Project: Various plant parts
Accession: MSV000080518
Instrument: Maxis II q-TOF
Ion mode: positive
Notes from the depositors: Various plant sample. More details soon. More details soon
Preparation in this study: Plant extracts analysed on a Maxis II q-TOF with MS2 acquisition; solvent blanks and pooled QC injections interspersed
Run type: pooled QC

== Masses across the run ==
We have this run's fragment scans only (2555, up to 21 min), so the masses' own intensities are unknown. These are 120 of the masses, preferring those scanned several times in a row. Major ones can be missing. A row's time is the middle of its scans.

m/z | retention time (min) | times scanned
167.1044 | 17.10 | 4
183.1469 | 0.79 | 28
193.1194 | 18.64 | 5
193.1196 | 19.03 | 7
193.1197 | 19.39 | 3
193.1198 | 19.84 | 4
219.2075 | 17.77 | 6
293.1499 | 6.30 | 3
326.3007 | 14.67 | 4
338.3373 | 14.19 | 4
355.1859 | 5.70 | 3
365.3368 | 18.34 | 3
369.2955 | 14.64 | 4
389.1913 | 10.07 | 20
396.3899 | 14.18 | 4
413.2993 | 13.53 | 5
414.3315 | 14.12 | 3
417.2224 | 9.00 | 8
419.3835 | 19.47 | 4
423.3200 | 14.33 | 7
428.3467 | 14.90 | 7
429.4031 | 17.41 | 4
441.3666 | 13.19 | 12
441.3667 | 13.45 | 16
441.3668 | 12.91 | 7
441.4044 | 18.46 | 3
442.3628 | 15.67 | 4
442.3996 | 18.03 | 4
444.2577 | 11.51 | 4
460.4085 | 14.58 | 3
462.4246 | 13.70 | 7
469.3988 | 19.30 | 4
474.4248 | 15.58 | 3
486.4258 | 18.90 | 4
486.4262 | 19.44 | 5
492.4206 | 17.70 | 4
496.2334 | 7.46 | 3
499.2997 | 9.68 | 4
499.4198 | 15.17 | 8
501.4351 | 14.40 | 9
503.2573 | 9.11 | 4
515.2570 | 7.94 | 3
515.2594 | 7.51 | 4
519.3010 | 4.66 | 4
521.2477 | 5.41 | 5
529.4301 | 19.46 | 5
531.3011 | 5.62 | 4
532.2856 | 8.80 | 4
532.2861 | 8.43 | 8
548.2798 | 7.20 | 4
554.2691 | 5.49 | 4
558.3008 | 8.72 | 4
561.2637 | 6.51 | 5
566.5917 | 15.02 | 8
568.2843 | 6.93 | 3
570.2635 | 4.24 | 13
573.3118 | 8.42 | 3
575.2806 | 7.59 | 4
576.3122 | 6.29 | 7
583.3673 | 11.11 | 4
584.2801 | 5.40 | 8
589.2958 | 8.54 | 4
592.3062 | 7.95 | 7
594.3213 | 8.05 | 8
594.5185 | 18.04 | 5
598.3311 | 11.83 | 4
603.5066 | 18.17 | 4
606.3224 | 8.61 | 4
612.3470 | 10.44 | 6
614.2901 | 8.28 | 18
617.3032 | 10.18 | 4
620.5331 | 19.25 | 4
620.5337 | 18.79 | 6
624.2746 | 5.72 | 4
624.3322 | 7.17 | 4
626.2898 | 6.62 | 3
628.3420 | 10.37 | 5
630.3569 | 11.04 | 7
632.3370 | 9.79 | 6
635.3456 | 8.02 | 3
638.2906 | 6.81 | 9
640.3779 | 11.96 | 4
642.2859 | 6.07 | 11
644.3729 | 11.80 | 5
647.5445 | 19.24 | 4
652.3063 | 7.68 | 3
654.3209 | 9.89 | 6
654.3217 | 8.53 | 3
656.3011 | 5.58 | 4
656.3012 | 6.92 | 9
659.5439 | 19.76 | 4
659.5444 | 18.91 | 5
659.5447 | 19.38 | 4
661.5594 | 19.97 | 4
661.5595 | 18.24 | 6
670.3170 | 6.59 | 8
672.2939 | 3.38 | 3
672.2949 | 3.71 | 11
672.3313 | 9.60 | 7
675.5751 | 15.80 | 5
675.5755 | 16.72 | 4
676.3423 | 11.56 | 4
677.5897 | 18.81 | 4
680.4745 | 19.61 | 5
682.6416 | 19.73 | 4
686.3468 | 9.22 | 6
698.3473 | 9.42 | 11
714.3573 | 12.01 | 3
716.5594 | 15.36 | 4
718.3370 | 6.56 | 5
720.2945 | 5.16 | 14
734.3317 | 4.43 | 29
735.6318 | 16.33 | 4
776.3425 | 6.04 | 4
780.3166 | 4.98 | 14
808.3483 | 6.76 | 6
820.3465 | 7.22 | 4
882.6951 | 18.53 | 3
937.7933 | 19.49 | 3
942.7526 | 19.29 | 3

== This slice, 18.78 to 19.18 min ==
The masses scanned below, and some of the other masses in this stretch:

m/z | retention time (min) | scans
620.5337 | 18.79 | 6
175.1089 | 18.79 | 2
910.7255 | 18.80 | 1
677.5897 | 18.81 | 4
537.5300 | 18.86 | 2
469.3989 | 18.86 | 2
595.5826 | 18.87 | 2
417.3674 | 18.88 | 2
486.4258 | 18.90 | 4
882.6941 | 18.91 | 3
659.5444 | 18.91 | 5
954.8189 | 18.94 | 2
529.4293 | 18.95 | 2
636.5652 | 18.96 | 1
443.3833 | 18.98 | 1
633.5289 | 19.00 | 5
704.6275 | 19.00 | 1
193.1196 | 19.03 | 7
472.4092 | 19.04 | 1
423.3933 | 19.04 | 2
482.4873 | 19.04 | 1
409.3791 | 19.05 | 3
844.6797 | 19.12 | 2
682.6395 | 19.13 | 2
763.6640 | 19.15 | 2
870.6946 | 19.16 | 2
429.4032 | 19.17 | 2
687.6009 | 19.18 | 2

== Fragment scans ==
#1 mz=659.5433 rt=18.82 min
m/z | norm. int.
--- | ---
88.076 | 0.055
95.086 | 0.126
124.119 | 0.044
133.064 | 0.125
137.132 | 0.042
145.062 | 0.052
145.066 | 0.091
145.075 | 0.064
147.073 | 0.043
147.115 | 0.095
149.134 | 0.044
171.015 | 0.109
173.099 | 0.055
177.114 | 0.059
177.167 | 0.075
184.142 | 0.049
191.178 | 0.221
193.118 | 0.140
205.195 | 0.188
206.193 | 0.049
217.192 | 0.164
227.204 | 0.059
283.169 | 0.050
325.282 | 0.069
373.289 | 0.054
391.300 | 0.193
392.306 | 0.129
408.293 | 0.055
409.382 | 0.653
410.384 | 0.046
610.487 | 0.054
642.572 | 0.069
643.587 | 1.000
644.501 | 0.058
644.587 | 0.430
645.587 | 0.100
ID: Fragments with one fitting formula: 95.086 C7H11+, 88.076 C4H10NO+.

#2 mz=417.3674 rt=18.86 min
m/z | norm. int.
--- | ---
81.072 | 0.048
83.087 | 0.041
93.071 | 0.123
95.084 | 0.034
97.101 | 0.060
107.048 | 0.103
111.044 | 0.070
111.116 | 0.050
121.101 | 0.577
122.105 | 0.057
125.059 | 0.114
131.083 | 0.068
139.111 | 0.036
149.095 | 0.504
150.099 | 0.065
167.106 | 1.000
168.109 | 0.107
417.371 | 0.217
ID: Best ion formula, uncertain: C28H49O2+. Confidence 0.53.
Peak assignments:
  83.087: C6H11+
  93.071: C7H9+
  97.101: C7H13+
  107.048: C7H7O+
  111.044: C6H7O2+
  111.116: C8H15+
  121.101: C9H13+
  125.059: C7H9O2+
  149.095: C10H13O+
  167.106: C10H15O2+
  417.371: precursor

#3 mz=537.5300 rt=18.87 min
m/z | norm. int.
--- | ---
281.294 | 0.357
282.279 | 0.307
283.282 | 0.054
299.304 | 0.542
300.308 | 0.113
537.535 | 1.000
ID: [M+H]+ of C34H68N2O2; a weak lead is N-[2-(hexadecanoylamino)ethyl]hexadecanamide, CCCCCCCCCCCCCCCC(=O)NCCNC(=O)CCCCCCCCCCCCCCC or something close to it. Confidence 0.66. Likely class: Fatty Acyls.
Peak assignments:
  281.294: C18H37N2+
  282.279: C18H36NO+
  299.304: C18H39N2O+
  537.535: precursor

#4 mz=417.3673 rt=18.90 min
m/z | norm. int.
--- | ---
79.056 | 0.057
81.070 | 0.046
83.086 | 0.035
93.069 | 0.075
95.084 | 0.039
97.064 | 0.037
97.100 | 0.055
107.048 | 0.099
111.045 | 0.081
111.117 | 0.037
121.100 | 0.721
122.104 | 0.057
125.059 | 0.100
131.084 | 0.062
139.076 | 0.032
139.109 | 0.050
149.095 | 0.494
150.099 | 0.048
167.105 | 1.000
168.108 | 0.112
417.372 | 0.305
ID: Best ion formula, uncertain: C28H49O2+. Confidence 0.53.
Peak assignments:
  79.056: C6H7+
  81.070: C6H9+
  93.069: C7H9+
  97.100: C7H13+
  107.048: C7H7O+
  111.045: C6H7O2+
  121.100: C9H13+
  125.059: C7H9O2+
  131.084: C10H11+
  149.095: C10H13O+
  167.105: C10H15O2+
  417.372: precursor

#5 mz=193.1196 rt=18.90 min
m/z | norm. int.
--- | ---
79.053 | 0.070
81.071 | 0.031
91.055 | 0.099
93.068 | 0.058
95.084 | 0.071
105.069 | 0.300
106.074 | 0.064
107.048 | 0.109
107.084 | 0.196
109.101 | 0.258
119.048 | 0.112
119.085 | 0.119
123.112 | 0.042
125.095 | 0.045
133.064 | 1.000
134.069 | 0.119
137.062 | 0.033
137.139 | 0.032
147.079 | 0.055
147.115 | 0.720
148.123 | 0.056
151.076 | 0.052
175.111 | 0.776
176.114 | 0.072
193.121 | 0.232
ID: Precursor loses CH2O2 to 147.115. Fragments with one fitting formula: 109.101 C8H13+.

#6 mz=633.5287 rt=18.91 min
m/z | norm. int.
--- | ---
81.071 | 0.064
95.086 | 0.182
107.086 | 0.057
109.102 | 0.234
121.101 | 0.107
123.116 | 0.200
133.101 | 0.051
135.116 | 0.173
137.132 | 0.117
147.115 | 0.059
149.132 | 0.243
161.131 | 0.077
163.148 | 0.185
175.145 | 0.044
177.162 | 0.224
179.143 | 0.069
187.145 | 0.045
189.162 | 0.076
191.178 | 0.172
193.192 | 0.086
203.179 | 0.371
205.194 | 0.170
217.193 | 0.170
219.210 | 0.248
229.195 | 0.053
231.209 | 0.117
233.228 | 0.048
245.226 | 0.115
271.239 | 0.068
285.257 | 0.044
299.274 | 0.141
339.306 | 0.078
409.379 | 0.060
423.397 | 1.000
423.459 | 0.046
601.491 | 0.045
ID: Tentative formulas, best first: C43H69O3+, score 0.12. Fragments with one fitting formula: 121.101 C9H13+, 109.102 C8H13+, 95.086 C7H11+, 81.071 C6H9+.

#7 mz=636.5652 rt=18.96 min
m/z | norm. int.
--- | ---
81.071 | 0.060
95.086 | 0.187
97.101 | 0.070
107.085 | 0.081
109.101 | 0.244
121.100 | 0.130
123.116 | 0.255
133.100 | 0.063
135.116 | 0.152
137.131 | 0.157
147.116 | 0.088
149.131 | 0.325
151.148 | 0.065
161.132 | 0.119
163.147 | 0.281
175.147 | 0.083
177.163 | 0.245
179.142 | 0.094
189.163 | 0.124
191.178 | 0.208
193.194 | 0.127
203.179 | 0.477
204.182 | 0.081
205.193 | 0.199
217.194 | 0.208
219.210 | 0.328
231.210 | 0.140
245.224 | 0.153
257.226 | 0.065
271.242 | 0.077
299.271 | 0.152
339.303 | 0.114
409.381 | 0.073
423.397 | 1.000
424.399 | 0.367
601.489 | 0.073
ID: Best ion formula, uncertain: C43H74NO2+. This scan alone may not settle the call. Confidence 0.60.
Peak assignments:
  81.071: C6H9+
  95.086: C7H11+
  97.101: C7H13+
  107.085: C8H11+
  109.101: C8H13+
  121.100: C9H13+
  123.116: C9H15+
  133.100: C10H13+
  135.116: C10H15+
  137.131: C10H17+
  147.116: C11H15+
  149.131: C11H17+
  151.148: C11H19+
  161.132: C12H17+
  163.147: C12H19+
  175.147: C13H19+
  177.163: C13H21+
  179.142: C12H19O+
  189.163: C14H21+
  191.178: C14H23+
  193.194: C14H25+
  203.179: C15H23+
  205.193: C15H25+
  217.194: C16H25+
  219.210: C16H27+
  231.210: C17H27+
  245.224: C18H29+
  257.226: C19H29+
  271.242: C20H31+
  299.271: C22H35+
  339.303: C25H39+
  409.381: C30H49+
  423.397: C31H51+

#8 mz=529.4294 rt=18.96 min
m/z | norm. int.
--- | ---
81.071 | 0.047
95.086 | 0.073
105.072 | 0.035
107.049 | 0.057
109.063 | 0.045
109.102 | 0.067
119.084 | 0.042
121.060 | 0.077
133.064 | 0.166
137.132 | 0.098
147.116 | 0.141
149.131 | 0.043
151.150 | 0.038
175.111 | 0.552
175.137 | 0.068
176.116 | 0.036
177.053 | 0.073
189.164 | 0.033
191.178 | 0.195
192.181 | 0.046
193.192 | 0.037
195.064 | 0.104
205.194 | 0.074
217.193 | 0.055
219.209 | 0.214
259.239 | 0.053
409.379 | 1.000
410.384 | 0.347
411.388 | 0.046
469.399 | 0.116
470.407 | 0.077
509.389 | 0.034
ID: Ion formula C34H57O4+; adduct and structure open. This scan alone may not settle the call. Confidence 0.91.
Peak assignments:
  81.071: C6H9+
  95.086: C7H11+
  107.049: C7H7O+
  109.063: C7H9O+
  109.102: C8H13+
  119.084: C9H11+
  133.064: C9H9O+
  137.132: C10H17+
  147.116: C11H15+
  149.131: C11H17+
  175.111: C12H15O+
  177.053: C10H9O3+
  191.178: C14H23+
  195.064: C10H11O4+
  205.194: C15H25+
  217.193: C16H25+
  219.209: C16H27+
  259.239: C19H31+
  409.379: C30H49+
  469.399: C32H53O2+ (loss of C2H4O2)

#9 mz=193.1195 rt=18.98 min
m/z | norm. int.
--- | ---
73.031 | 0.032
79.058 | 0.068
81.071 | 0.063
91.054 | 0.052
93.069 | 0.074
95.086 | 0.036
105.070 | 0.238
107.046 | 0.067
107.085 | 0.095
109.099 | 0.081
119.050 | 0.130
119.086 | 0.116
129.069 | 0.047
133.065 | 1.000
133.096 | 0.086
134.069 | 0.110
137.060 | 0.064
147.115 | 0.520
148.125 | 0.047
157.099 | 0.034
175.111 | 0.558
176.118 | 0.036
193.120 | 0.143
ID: Precursor loses CH2O2 to 147.115. Fragments with one fitting formula: 81.071 C6H9+.

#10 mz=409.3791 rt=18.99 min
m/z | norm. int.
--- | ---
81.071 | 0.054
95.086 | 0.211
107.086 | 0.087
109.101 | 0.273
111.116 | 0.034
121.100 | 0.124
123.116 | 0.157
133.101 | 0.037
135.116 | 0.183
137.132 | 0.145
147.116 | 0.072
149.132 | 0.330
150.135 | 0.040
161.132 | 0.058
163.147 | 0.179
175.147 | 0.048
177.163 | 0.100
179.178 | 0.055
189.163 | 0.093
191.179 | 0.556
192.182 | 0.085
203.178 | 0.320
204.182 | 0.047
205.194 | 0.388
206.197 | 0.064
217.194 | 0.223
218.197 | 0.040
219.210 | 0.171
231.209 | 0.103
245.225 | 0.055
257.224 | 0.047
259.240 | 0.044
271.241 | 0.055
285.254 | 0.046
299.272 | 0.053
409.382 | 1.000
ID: Ion formula C30H49+; adduct and structure open. This scan alone may not settle the call. Confidence 0.91.
Peak assignments:
  81.071: C6H9+
  95.086: C7H11+
  107.086: C8H11+
  109.101: C8H13+
  111.116: C8H15+
  121.100: C9H13+
  123.116: C9H15+
  133.101: C10H13+
  135.116: C10H15+
  137.132: C10H17+
  147.116: C11H15+
  149.132: C11H17+
  161.132: C12H17+
  163.147: C12H19+
  175.147: C13H19+
  177.163: C13H21+
  179.178: C13H23+
  189.163: C14H21+
  191.179: C14H23+
  203.178: C15H23+
  205.194: C15H25+
  217.194: C16H25+
  219.210: C16H27+
  231.209: C17H27+
  245.225: C18H29+
  257.224: C19H29+
  259.240: C19H31+
  271.241: C20H31+
  285.254: C21H33+
  299.272: C22H35+
  409.382: precursor

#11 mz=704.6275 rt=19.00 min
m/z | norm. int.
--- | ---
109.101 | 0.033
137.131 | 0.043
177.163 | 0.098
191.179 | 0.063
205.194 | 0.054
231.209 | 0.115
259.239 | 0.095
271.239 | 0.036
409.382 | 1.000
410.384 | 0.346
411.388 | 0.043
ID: C48H82NO2+; most likely C48H78O2 as [M+NH4]+. No structure assigned. Confidence 0.89. Likely class: Prenol lipids.
Ranked candidates for C48H78O2 [M+NH4]+:
  C=C(C)C1CCC2(C)CCC3(C)C(CCC4C5(C)CCC(OC(=O)CCCCCCCC=CCC=CCC=CCC)C(C)(C)C5CCC43C)C12 (0.05)
  CCCCCC=CCC=CCC=CCCCCC(=O)OC1CCC2(C)C3=C(CCC2C1(C)C)C1(C)CCC(C(C)CCC=C(C)C)C1(C)CC3 (0.04)
  CCC=CCC=CCC=CCCCCCCCC(=O)OC1CCC2(C)C(CCC3(C)C2CC=C2C4C(C)C(C)CCC4(C)CCC23C)C1(C)C (0.04)
  not listed (0.87)
Peak assignments:
  137.131: C10H17+
  177.163: C13H21+
  191.179: C14H23+
  205.194: C15H25+
  231.209: C17H27+
  259.239: C19H31+
  409.382: C30H49+

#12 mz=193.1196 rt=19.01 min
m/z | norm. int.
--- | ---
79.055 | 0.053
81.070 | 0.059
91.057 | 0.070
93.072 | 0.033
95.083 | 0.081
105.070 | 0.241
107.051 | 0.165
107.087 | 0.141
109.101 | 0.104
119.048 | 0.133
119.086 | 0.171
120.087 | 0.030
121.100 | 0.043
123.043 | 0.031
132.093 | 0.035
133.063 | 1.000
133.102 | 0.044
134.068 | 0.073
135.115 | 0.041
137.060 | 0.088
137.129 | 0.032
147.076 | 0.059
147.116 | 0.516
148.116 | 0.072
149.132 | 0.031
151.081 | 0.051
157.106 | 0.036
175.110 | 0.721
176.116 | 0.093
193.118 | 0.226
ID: Tentative formulas, best first: C10H18NaO2+, score 0.20. Precursor loses H2O to 175.110. Fragments with one fitting formula: 81.070 C6H9+.

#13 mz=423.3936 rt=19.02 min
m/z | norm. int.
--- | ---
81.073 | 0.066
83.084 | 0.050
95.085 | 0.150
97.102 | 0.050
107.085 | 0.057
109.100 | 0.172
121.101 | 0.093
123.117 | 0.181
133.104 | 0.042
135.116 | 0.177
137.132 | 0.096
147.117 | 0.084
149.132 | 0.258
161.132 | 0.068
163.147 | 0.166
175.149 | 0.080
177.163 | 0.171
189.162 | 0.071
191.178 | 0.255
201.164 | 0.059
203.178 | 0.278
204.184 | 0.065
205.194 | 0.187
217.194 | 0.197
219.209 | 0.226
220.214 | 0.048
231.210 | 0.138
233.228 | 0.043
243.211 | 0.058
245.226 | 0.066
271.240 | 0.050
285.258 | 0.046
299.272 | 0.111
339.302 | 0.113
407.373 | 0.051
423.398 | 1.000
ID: Best ion formula, uncertain: C31H51+. Confidence 0.81.
Peak assignments:
  83.084: C6H11+
  95.085: C7H11+
  97.102: C7H13+
  107.085: C8H11+
  109.100: C8H13+
  121.101: C9H13+
  123.117: C9H15+
  135.116: C10H15+
  137.132: C10H17+
  147.117: C11H15+
  149.132: C11H17+
  161.132: C12H17+
  163.147: C12H19+
  175.149: C13H19+
  177.163: C13H21+
  189.162: C14H21+
  191.178: C14H23+
  201.164: C15H21+
  203.178: C15H23+
  205.194: C15H25+
  217.194: C16H25+
  219.209: C16H27+
  231.210: C17H27+
  233.228: C17H29+
  243.211: C18H27+
  245.226: C18H29+
  271.240: C20H31+
  285.258: C21H33+
  299.272: C22H35+
  339.302: C25H39+ (loss of C6H12)
  423.398: precursor

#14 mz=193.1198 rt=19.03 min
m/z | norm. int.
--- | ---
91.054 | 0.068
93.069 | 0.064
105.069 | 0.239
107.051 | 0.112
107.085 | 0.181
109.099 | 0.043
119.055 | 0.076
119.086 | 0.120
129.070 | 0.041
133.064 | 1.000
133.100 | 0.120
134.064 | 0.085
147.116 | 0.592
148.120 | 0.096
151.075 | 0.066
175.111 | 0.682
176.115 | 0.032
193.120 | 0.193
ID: Tentative formulas, best first: C10H18NaO2+, score 0.28.

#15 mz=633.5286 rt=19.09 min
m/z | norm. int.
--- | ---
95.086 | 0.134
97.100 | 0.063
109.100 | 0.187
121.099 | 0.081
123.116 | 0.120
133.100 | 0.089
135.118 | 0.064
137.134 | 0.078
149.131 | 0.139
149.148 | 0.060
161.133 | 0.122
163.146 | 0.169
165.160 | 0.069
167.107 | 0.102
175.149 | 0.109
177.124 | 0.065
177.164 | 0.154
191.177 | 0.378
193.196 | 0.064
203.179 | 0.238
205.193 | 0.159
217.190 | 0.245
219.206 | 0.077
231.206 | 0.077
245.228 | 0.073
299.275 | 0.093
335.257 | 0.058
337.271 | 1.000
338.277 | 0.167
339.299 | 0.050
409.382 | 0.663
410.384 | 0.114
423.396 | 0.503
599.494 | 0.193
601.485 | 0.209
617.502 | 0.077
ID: Fragments with one fitting formula: 137.134 C10H17+, 135.118 C10H15+, 97.100 C7H13+.

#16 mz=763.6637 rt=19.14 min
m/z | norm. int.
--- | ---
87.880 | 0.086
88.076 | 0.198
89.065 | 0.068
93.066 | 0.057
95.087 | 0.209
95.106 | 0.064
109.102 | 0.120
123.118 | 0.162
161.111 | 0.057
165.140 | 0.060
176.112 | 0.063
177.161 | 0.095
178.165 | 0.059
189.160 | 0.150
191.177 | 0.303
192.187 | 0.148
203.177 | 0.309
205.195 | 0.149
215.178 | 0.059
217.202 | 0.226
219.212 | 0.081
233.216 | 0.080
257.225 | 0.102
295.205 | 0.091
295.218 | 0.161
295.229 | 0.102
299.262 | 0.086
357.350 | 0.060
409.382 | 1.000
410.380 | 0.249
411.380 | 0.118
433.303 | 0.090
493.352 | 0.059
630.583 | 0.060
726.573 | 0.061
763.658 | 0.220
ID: Fragments with one fitting formula: 165.140 C10H17N2+, 123.118 C9H15+, 109.102 C8H13+, 95.087 C7H11+, 88.076 C4H10NO+.

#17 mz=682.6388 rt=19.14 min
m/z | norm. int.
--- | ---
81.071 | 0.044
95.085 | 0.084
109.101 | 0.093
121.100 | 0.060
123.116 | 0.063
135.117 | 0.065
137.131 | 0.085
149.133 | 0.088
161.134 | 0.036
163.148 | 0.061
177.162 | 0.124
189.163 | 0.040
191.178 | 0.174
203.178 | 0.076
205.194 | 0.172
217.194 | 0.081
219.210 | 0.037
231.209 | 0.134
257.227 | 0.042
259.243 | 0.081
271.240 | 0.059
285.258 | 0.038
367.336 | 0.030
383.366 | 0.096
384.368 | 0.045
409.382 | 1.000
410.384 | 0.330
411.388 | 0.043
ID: Fragments with one fitting formula: 149.133 C11H17+, 135.117 C10H15+.

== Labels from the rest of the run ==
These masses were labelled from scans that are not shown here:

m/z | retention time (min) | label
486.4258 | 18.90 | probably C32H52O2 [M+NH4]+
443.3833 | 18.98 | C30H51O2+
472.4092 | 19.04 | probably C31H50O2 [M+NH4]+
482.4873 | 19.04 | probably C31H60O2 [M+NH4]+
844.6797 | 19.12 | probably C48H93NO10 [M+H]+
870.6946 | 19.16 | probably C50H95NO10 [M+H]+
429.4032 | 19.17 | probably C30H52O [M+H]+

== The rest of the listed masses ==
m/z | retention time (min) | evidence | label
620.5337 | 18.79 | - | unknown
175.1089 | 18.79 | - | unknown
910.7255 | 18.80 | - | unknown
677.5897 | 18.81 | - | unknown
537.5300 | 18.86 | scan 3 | tentatively N-[2-(hexadecanoylamino)ethyl]hexadecanamide or an isomer, C34H68N2O2 [M+H]+, usually a lab contaminant
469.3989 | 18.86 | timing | probably [M+H]+ of the molecule that gives 486.4258 (C32H52O2)
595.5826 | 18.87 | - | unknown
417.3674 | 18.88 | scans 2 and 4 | tentatively C28H49O2+
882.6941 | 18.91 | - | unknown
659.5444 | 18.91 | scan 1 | unknown
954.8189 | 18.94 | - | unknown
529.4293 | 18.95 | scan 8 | probably C34H57O4+
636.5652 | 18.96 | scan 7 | tentatively C43H74NO2+
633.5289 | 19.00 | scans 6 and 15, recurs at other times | unknown (perhaps background, or a peak's tail)
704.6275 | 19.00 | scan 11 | probably C48H78O2 [M+NH4]+
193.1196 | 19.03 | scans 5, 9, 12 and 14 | unknown
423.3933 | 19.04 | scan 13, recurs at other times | tentatively C31H51+ (perhaps background, or a peak's tail)
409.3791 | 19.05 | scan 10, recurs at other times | probably C30H49+ (perhaps background, or a peak's tail)
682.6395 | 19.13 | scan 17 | unknown
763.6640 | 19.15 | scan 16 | unknown
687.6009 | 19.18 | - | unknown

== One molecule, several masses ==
- At 18.90 min, 2 masses probably come from one molecule, C32H52O2: 486.4258 [M+NH4]+ and 469.3989 [M+H]+.